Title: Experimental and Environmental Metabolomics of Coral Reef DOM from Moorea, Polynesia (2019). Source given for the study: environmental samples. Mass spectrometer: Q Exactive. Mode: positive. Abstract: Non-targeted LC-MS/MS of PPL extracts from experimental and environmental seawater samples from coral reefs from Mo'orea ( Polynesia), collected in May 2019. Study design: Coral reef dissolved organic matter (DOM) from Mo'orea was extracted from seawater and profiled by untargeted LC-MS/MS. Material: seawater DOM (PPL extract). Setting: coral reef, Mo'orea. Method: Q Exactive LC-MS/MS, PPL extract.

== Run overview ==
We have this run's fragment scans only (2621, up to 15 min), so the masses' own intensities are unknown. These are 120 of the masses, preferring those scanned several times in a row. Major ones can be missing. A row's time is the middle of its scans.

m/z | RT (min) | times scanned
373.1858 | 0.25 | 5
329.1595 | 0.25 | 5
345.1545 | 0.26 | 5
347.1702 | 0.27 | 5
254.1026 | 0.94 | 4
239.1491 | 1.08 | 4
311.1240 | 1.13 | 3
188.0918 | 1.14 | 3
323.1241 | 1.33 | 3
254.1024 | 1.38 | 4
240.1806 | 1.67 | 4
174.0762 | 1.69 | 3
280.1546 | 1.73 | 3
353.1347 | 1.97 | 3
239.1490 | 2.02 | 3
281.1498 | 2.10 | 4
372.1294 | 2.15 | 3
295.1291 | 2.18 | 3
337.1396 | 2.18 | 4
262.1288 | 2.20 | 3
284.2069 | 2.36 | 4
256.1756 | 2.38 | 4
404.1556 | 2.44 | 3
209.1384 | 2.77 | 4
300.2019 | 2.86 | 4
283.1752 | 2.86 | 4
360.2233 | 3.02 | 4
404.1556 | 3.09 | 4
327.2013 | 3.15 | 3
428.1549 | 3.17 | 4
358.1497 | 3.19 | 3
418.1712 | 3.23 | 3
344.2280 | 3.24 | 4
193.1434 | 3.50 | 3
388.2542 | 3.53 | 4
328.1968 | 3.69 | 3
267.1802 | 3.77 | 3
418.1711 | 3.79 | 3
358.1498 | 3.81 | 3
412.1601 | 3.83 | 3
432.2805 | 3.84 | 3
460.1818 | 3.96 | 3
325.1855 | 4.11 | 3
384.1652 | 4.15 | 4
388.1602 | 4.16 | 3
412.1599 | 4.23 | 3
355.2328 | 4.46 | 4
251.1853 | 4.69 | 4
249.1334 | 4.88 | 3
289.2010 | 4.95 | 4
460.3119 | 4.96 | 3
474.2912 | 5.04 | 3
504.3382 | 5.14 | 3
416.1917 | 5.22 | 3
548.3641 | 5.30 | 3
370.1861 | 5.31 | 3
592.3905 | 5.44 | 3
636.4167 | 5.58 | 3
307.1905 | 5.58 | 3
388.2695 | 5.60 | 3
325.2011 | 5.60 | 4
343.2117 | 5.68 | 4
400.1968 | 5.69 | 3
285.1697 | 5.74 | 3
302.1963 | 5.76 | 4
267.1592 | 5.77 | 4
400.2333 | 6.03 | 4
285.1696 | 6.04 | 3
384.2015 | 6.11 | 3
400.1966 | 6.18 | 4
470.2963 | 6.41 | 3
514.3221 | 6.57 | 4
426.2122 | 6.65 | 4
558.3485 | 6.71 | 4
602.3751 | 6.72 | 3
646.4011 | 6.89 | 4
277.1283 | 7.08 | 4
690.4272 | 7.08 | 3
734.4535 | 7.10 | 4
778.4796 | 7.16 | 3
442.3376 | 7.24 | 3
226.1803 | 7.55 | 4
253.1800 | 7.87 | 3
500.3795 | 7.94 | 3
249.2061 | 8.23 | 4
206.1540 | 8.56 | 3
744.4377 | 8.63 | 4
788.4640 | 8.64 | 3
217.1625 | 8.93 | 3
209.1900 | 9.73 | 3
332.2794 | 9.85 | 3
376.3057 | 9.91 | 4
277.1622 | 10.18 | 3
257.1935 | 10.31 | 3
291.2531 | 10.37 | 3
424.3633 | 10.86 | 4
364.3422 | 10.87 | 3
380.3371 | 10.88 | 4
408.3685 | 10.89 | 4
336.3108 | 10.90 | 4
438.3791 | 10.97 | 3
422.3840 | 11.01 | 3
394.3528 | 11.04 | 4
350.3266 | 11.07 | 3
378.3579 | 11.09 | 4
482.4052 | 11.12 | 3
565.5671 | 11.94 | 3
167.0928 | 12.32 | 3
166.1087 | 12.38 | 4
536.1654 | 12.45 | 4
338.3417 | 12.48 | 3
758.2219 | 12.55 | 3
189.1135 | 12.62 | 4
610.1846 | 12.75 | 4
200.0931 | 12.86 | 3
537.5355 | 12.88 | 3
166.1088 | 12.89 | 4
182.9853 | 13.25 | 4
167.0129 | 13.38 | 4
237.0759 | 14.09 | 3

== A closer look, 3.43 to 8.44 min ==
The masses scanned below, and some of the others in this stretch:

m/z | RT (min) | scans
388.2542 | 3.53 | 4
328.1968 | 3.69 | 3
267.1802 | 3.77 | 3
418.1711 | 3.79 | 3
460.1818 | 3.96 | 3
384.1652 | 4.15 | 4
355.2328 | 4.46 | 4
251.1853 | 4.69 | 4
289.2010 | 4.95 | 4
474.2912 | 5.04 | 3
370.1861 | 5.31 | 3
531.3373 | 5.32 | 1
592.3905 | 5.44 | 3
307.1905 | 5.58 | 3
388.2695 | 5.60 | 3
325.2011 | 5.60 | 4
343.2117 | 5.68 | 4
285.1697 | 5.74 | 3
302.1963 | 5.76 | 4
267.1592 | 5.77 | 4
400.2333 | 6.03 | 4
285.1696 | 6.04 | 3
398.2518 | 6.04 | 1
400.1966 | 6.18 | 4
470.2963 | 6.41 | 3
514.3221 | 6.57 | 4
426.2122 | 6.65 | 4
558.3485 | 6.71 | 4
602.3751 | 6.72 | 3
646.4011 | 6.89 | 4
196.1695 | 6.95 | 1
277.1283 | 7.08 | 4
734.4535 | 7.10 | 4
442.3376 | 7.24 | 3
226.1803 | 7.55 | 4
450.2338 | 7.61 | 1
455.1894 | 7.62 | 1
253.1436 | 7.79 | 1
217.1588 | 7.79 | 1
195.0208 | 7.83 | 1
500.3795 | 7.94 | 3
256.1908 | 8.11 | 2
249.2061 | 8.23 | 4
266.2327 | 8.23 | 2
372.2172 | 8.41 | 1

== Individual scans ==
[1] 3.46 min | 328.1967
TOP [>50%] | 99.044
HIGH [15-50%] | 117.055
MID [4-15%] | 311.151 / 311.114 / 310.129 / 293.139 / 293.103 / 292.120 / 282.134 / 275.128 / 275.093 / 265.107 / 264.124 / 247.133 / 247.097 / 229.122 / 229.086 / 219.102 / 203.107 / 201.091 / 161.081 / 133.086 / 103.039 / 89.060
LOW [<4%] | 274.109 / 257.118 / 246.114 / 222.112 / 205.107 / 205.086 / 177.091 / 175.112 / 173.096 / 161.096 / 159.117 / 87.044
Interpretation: Ion C13H30NO8+, likely [M+NH4]+ of C13H26O8; structure open.
Peak formulas, by exact mass: 89.060 C4H9O2+; 99.044 C5H7O2+; 103.039 C4H7O3+; 117.055 C5H9O3+; 133.086 C6H13O3+; 161.081 C7H13O4+

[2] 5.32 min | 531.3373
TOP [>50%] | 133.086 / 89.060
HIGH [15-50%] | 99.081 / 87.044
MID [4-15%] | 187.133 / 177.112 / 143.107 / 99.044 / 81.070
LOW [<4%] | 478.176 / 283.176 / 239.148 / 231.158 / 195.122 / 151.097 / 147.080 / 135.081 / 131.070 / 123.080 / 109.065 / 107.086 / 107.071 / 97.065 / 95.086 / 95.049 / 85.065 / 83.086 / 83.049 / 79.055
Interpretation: Ion formula C24H51O12+; adduct and structure open.
Peak formulas, by exact mass: 81.070 C6H9+; 87.044 C4H7O2+; 89.060 C4H9O2+; 99.044 C5H7O2+; 99.081 C6H11O+; 133.086 C6H13O3+; 143.107 C8H15O2+; 177.112 C8H17O4+; 187.133 C10H19O3+

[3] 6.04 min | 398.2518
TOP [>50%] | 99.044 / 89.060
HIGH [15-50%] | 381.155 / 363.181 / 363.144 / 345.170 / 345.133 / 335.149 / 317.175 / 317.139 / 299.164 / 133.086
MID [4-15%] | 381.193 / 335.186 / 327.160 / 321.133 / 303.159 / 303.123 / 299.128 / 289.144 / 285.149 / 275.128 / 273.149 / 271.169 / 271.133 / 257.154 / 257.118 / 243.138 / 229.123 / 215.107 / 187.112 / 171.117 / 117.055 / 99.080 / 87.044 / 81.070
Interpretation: Best ion formula, uncertain: C19H37NNaO6+. This ion alone may not settle the call. Much of the strong signal is not assigned to this ion.

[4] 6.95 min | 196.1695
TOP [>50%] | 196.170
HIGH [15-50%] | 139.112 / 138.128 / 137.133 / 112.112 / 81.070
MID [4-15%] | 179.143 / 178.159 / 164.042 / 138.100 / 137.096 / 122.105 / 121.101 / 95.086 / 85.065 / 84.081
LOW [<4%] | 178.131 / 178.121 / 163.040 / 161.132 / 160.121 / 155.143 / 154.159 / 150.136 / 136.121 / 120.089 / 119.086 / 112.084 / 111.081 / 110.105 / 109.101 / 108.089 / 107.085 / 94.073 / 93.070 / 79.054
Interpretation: Ion formula C12H22NO+; adduct and structure open.
Peak formulas, by exact mass: 81.070 C6H9+; 84.081 C5H10N+; 85.065 C5H9O+; 93.070 C7H9+; 95.086 C7H11+; 109.101 C8H13+ (loss of C4H9NO); 112.112 C7H14N+ (loss of C5H8O); 121.101 C9H13+ (loss of C3H9NO); 137.096 C9H13O+ (loss of C3H9N); 137.133 C10H17+ (loss of C2H5NO); 138.128 C9H16N+ (loss of C3H6O); 139.112 C9H15O+ (loss of C3H7N); 154.159 C10H20N+ (loss of C2H2O); 155.143 C10H19O+ (loss of C2H3N); 161.132 C12H17+ (loss of H2O + NH3); 178.159 C12H20N+ (loss of H2O); 179.143 C12H19O+ (loss of NH3); 196.170 C12H22NO+ (precursor)

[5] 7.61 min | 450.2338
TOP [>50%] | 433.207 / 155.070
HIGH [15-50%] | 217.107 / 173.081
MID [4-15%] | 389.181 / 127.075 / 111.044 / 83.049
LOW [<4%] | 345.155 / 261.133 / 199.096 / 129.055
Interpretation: Likely 1,4,7,14,17,20-hexaoxacyclohexacosane-8,13,21,26-tetrone, O=C1CCCCC(=O)OCCOCCOC(=O)CCCCC(=O)OCCOCCO1 (C20H32O10, [M+NH4]+).
Possible structures for C20H32O10 [M+NH4]+ (probability): 1,4,7,14,17,20-hexaoxacyclohexacosane-8,13,21,26-tetrone, O=C1CCCCC(=O)OCCOCCOC(=O)CCCCC(=O)OCCOCCO1 73%; something else 27%
Peak formulas, by exact mass: 83.049 C5H7O+; 111.044 C6H7O2+; 127.075 C7H11O2+; 155.070 C8H11O3+; 173.081 C8H13O4+; 217.107 C10H17O5+; 389.181 C18H29O9+ (loss of C2H7NO); 433.207 C20H33O10+ (loss of NH3)

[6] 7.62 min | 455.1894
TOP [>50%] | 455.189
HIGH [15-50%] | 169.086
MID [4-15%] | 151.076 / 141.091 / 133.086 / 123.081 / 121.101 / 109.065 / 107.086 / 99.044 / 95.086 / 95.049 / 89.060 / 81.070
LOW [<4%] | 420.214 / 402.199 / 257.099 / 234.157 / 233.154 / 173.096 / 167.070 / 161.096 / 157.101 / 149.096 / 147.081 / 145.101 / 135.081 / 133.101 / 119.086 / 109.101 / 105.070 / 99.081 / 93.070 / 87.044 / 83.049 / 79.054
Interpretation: Comes out with scan 5, and the two masses fit one molecule, C20H32O10, as [M+NH4]+ there and [M+Na]+ here. [M+Na]+ of C20H32O10; best candidate, uncertain: 1,4,7,14,17,20-hexaoxacyclohexacosane-8,13,21,26-tetrone, O=C1CCCCC(=O)OCCOCCOC(=O)CCCCC(=O)OCCOCCO1. This ion alone may not settle the call.
Peak formulas, by exact mass: 79.054 C6H7+; 81.070 C6H9+; 83.049 C5H7O+; 87.044 C4H7O2+; 89.060 C4H9O2+; 93.070 C7H9+; 95.049 C6H7O+; 95.086 C7H11+; 99.044 C5H7O2+; 99.081 C6H11O+; 105.070 C8H9+; 107.086 C8H11+; 109.065 C7H9O+; 109.101 C8H13+; 119.086 C9H11+; 121.101 C9H13+; 123.081 C8H11O+; 133.086 C6H13O3+; 133.101 C10H13+; 135.081 C9H11O+; 141.091 C8H13O2+; 145.101 C11H13+; 147.081 C10H11O+; 149.096 C10H13O+; 151.076 C9H11O2+; 157.101 C12H13+; 161.096 C11H13O+; 167.070 C9H11O3+; 169.086 C9H13O3+; 173.096 C12H13O+; 233.154 C15H21O2+; 257.099 C10H18NaO6+; 455.189 C20H32NaO10+ (precursor)

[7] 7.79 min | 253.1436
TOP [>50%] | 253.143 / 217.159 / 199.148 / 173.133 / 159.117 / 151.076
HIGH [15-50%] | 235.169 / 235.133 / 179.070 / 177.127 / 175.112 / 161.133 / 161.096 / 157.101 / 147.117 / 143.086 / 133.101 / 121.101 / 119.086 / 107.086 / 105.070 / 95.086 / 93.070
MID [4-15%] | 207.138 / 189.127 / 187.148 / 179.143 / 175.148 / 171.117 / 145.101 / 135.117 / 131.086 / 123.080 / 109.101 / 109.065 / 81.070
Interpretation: Ion C14H21O4+, likely [M+H]+ of C14H20O4; structure open.
Peak formulas, by exact mass: 81.070 C6H9+; 93.070 C7H9+; 95.086 C7H11+; 105.070 C8H9+; 107.086 C8H11+; 109.065 C7H9O+; 109.101 C8H13+; 119.086 C9H11+; 121.101 C9H13+; 123.080 C8H11O+; 131.086 C10H11+; 133.101 C10H13+; 135.117 C10H15+; 143.086 C11H11+; 145.101 C11H13+; 147.117 C11H15+; 151.076 C9H11O2+; 157.101 C12H13+; 159.117 C12H15+ (loss of C2H6O4); 161.096 C11H13O+ (loss of C3H8O3); 161.133 C12H17+ (loss of C2H4O4); 171.117 C13H15+; 173.133 C13H17+ (loss of CH4O4); 175.112 C12H15O+ (loss of C2H6O3); 175.148 C13H19+ (loss of CH2O4); 177.127 C12H17O+ (loss of C2H4O3); 179.070 C10H11O3+ (loss of C4H10O); 179.143 C12H19O+ (loss of C2H2O3); 189.127 C13H17O+ (loss of CH2O2 + H2O); 207.138 C13H19O2+ (loss of CH2O2); 235.133 C14H19O3+ (loss of H2O); 253.143 C14H21O4+ (precursor)

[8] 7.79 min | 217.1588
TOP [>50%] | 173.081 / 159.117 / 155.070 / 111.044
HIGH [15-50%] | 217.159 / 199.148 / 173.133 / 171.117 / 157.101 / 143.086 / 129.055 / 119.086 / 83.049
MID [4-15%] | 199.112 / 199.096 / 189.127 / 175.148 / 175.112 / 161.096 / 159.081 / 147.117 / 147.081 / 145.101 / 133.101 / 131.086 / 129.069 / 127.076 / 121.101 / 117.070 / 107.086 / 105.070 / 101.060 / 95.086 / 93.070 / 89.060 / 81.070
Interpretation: Ion formula C15H21O+; adduct and structure open.
Peak formulas, by exact mass: 81.070 C6H9+; 83.049 C5H7O+; 93.070 C7H9+; 95.086 C7H11+; 105.070 C8H9+; 107.086 C8H11+; 117.070 C9H9+; 119.086 C9H11+ (loss of C6H10O); 121.101 C9H13+ (loss of C6H8O); 129.069 C10H9+ (loss of C5H12O); 131.086 C10H11+ (loss of C5H10O); 133.101 C10H13+ (loss of C5H8O); 143.086 C11H11+ (loss of C4H10O); 145.101 C11H13+ (loss of C4H8O); 147.081 C10H11O+ (loss of C5H10); 147.117 C11H15+ (loss of C4H6O); 157.101 C12H13+ (loss of C3H8O); 159.081 C11H11O+ (loss of C4H10); 159.117 C12H15+ (loss of C3H6O); 161.096 C11H13O+ (loss of C4H8); 171.117 C13H15+ (loss of C2H6O); 173.133 C13H17+ (loss of C2H4O); 175.112 C12H15O+ (loss of C3H6); 175.148 C13H19+ (loss of C2H2O); 189.127 C13H17O+ (loss of C2H4); 199.148 C15H19+ (loss of H2O); 217.159 C15H21O+ (precursor)

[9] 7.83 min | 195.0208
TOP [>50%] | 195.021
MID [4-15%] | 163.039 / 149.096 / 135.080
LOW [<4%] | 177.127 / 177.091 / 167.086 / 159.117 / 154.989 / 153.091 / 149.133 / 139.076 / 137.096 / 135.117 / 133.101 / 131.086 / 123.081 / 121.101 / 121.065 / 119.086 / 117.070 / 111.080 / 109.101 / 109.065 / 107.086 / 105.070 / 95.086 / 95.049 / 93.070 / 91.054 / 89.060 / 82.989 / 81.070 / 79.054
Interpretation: Small ions: 95.049 C6H7O+, 91.054 C7H7+, 79.054 C6H7+. No confident formula. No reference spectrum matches.

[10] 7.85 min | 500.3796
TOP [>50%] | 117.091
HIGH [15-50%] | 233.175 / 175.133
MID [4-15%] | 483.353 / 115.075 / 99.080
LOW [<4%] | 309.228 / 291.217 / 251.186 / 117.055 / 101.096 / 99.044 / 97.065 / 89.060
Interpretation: Likely PPG (8), CC(O)COC(C)COC(C)COC(C)COC(C)COC(C)COC(C)COC(C)CO (C24H50O9, [M+NH4]+). Likely class: Organooxygen compounds.
Possible structures for C24H50O9 [M+NH4]+ (probability): PPG (8), CC(O)COC(C)COC(C)COC(C)COC(C)COC(C)COC(C)COC(C)CO 77%; OCCCOCCCOCCCOCCCOCCCOCCCOCCCOCCCO 5%; CC(O)COC(C)COC(C)COC(C)COCC(C)OCC(C)OCC(C)OCC(C)O 4%; something else 14%
Peak formulas, by exact mass: 99.080 C6H11O+; 115.075 C6H11O2+; 117.091 C6H13O2+; 175.133 C9H19O3+; 233.175 C12H25O4+; 483.353 C24H51O9+ (loss of NH3)

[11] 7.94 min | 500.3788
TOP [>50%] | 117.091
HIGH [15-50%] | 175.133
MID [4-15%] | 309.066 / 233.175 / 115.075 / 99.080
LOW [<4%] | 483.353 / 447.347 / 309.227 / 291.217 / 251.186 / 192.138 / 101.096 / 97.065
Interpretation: Likely PPG (8), CC(O)COC(C)COC(C)COC(C)COC(C)COC(C)COC(C)COC(C)CO (C24H50O9, [M+NH4]+).
Possible structures for C24H50O9 [M+NH4]+ (probability): PPG (8), CC(O)COC(C)COC(C)COC(C)COC(C)COC(C)COC(C)COC(C)CO 77%; OCCCOCCCOCCCOCCCOCCCOCCCOCCCOCCCO 5%; CC(O)COC(C)COC(C)COC(C)COCC(C)OCC(C)OCC(C)OCC(C)O 4%; something else 14%
Peak formulas, by exact mass: 99.080 C6H11O+; 115.075 C6H11O2+; 117.091 C6H13O2+; 175.133 C9H19O3+; 233.175 C12H25O4+

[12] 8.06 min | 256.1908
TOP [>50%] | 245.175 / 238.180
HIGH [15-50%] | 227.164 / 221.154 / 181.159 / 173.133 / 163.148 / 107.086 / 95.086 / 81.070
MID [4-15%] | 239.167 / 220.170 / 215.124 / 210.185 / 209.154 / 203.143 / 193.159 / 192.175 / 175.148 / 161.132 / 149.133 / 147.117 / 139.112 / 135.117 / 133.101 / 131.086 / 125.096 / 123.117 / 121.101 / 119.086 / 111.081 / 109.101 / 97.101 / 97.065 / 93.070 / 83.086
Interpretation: Ion formula C14H26NO3+; adduct and structure open.
Peak formulas, by exact mass: 81.070 C6H9+; 83.086 C6H11+; 93.070 C7H9+; 95.086 C7H11+; 97.065 C6H9O+; 97.101 C7H13+; 107.086 C8H11+; 109.101 C8H13+; 111.081 C7H11O+; 119.086 C9H11+; 121.101 C9H13+; 123.117 C9H15+; 125.096 C8H13O+; 131.086 C10H11+; 133.101 C10H13+; 135.117 C10H15+; 139.112 C9H15O+; 147.117 C11H15+; 149.133 C11H17+; 161.132 C12H17+; 163.148 C12H19+ (loss of C2H7NO3); 173.133 C13H17+; 175.148 C13H19+; 181.159 C12H21O+ (loss of C2H5NO2); 192.175 C13H22N+ (loss of CH2O2 + H2O); 193.159 C13H21O+ (loss of CH5NO2); 203.143 C14H19O+ (loss of 2 H2O + NH3); 209.154 C13H21O2+ (loss of CH5NO); 210.185 C13H24NO+ (loss of CH2O2); 220.170 C14H22NO+ (loss of 2 H2O); 221.154 C14H21O2+ (loss of H2O + NH3); 227.164 C13H23O3+ (loss of CH3N); 238.180 C14H24NO2+ (loss of H2O)

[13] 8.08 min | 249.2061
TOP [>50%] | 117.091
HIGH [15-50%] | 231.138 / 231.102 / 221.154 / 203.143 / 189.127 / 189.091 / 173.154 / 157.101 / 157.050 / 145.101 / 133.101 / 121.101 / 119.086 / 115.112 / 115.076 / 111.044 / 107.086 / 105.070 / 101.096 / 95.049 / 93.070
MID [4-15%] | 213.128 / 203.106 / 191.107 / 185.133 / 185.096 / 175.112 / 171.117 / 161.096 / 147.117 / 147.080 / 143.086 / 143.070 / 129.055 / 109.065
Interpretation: Ion C13H29O4+, likely [M+H]+ of C13H28O4; structure open.
Peak formulas, by exact mass: 93.070 C7H9+; 95.049 C6H7O+; 101.096 C6H13O+; 105.070 C8H9+; 107.086 C8H11+; 109.065 C7H9O+; 115.076 C6H11O2+; 115.112 C7H15O+; 117.091 C6H13O2+; 119.086 C9H11+; 121.101 C9H13+; 133.101 C10H13+; 147.117 C11H15+; 173.154 C10H21O2+ (loss of C3H8O2)

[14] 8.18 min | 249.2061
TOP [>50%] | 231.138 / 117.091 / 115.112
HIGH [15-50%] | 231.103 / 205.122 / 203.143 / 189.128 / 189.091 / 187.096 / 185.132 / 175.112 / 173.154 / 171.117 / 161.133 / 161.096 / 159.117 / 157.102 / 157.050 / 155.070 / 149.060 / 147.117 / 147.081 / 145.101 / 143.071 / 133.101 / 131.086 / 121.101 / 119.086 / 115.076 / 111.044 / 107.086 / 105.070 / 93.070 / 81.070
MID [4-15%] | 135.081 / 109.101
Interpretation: Ion C13H29O4+, likely [M+H]+ of C13H28O4; structure open.

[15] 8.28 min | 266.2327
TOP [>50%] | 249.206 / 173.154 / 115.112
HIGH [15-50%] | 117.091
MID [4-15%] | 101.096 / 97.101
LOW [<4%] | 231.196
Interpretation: This mass peaks at the same time as that of scan 13, and the two masses fit one molecule, C13H28O4, as [M+H]+ there and [M+NH4]+ here. Likely Tri(propylene glycol) butyl ether, CCCCOCC(C)OCC(C)OCC(C)O (C13H28O4, [M+NH4]+).
Possible structures for C13H28O4 [M+NH4]+ (probability): Tri(propylene glycol) butyl ether, CCCCOCC(C)OCC(C)OCC(C)O 71%; 3-[3-(3-butoxypropoxy)propoxy]propan-1-ol, CCCCOCCCOCCCOCCCO 8%; something else 21%
Peak formulas, by exact mass: 97.101 C7H13+; 101.096 C6H13O+; 115.112 C7H15O+; 117.091 C6H13O2+; 173.154 C10H21O2+; 249.206 C13H29O4+ (loss of NH3)

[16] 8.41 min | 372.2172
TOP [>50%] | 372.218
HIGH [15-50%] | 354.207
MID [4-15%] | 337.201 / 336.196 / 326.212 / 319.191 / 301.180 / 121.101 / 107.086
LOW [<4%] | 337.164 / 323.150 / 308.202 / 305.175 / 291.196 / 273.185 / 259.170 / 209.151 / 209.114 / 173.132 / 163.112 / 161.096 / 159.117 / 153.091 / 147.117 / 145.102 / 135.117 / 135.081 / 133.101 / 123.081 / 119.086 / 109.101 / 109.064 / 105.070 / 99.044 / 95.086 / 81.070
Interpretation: Ion formula C22H30NO4+; adduct and structure open.
Peak formulas, by exact mass: 81.070 C6H9+; 95.086 C7H11+; 99.044 C5H7O2+; 105.070 C8H9+; 107.086 C8H11+; 109.064 C7H9O+; 109.101 C8H13+; 119.086 C9H11+; 121.101 C9H13+; 123.081 C8H11O+; 133.101 C10H13+; 135.081 C9H11O+; 135.117 C10H15+; 145.102 C11H13+; 147.117 C11H15+; 153.091 C9H13O2+; 159.117 C12H15+; 161.096 C11H13O+; 163.112 C11H15O+; 173.132 C13H17+; 259.170 C17H23O2+; 273.185 C18H25O2+ (loss of C4H5NO2); 291.196 C18H27O3+ (loss of C4H3NO); 301.180 C19H25O3+ (loss of C3H5NO); 305.175 C18H25O4+ (loss of C4H5N); 308.202 C21H26NO+ (loss of CH2O2 + H2O); 319.191 C19H27O4+ (loss of C3H3N); 326.212 C21H28NO2+ (loss of CH2O2); 336.196 C22H26NO2+ (loss of 2 H2O); 354.207 C22H28NO3+ (loss of H2O); 372.218 C22H30NO4+ (precursor)

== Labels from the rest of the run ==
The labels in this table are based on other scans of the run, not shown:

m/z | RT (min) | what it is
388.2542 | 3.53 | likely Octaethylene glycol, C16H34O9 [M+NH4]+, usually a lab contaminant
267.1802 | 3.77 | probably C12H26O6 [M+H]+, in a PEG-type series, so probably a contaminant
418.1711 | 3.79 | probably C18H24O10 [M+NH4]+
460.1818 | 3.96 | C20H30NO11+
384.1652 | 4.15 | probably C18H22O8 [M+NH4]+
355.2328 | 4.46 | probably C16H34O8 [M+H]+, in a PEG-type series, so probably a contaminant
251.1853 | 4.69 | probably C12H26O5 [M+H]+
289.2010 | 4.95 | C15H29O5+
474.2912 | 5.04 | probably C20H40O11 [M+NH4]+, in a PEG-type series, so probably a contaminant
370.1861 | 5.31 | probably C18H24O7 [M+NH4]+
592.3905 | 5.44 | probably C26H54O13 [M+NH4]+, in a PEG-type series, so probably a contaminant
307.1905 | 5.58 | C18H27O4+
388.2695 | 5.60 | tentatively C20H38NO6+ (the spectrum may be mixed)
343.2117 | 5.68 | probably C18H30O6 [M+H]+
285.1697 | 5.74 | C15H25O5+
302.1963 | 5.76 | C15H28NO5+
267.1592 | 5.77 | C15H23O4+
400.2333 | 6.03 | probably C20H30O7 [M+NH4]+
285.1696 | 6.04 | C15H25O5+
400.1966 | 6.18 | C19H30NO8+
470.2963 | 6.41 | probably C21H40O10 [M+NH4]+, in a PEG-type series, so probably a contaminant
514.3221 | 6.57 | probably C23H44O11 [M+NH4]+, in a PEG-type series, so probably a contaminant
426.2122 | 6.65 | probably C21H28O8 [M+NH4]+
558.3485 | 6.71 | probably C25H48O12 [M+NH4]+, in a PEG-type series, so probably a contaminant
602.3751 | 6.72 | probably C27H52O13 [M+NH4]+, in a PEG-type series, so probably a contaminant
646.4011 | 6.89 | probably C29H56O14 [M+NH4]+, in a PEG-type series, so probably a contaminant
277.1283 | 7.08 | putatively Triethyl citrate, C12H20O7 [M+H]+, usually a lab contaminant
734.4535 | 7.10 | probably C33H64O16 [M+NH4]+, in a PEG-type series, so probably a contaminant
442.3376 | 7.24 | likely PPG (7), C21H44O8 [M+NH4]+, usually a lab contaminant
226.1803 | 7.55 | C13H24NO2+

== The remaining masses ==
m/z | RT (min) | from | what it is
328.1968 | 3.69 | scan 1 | probably C13H26O8 [M+NH4]+, in a PEG-type series, so probably a contaminant
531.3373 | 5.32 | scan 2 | C24H51O12+, in a PEG-type series, so probably a contaminant
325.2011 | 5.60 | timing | probably [M+H-H2O]+ of the molecule that gives 343.2117 (C18H30O6)
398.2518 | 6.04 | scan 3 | tentatively C19H37NNaO6+ (the spectrum may be mixed)
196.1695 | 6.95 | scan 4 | C12H22NO+
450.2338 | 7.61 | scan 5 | likely 1,4,7,14,17,20-hexaoxacyclohexacosane-8,13,21,26-tetrone, C20H32O10 [M+NH4]+, usually a lab contaminant
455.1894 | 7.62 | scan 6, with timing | probably [M+Na]+ of the molecule that gives 450.2338 (C20H32O10), usually a lab contaminant
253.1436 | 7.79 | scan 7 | probably C14H20O4 [M+H]+
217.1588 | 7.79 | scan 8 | C15H21O+
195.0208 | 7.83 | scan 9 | unlabelled
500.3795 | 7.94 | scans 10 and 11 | likely PPG (8), C24H50O9 [M+NH4]+, usually a lab contaminant
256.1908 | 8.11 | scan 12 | C14H26NO3+
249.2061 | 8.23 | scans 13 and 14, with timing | probably [M+H]+ of the molecule that gives 266.2327 (likely Tri(propylene glycol) butyl ether), usually a lab contaminant
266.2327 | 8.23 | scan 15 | likely Tri(propylene glycol) butyl ether, C13H28O4 [M+NH4]+, usually a lab contaminant
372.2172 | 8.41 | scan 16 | C22H30NO4+

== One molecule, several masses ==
- At 5.68 min, 2 masses probably come from one molecule, C18H30O6: 343.2117 [M+H]+ and 325.2011 [M+H-H2O]+.
- At 7.61 min, 2 masses probably come from one molecule, likely 1,4,7,14,17,20-hexaoxacyclohexacosane-8,13,21,26-tetrone (C20H32O10), usually a lab contaminant: 450.2338 [M+NH4]+ and 455.1894 [M+Na]+.
- At 8.23 min, 2 masses probably come from one molecule, likely Tri(propylene glycol) butyl ether (C13H28O4), usually a lab contaminant: 266.2327 [M+NH4]+ and 249.2061 [M+H]+.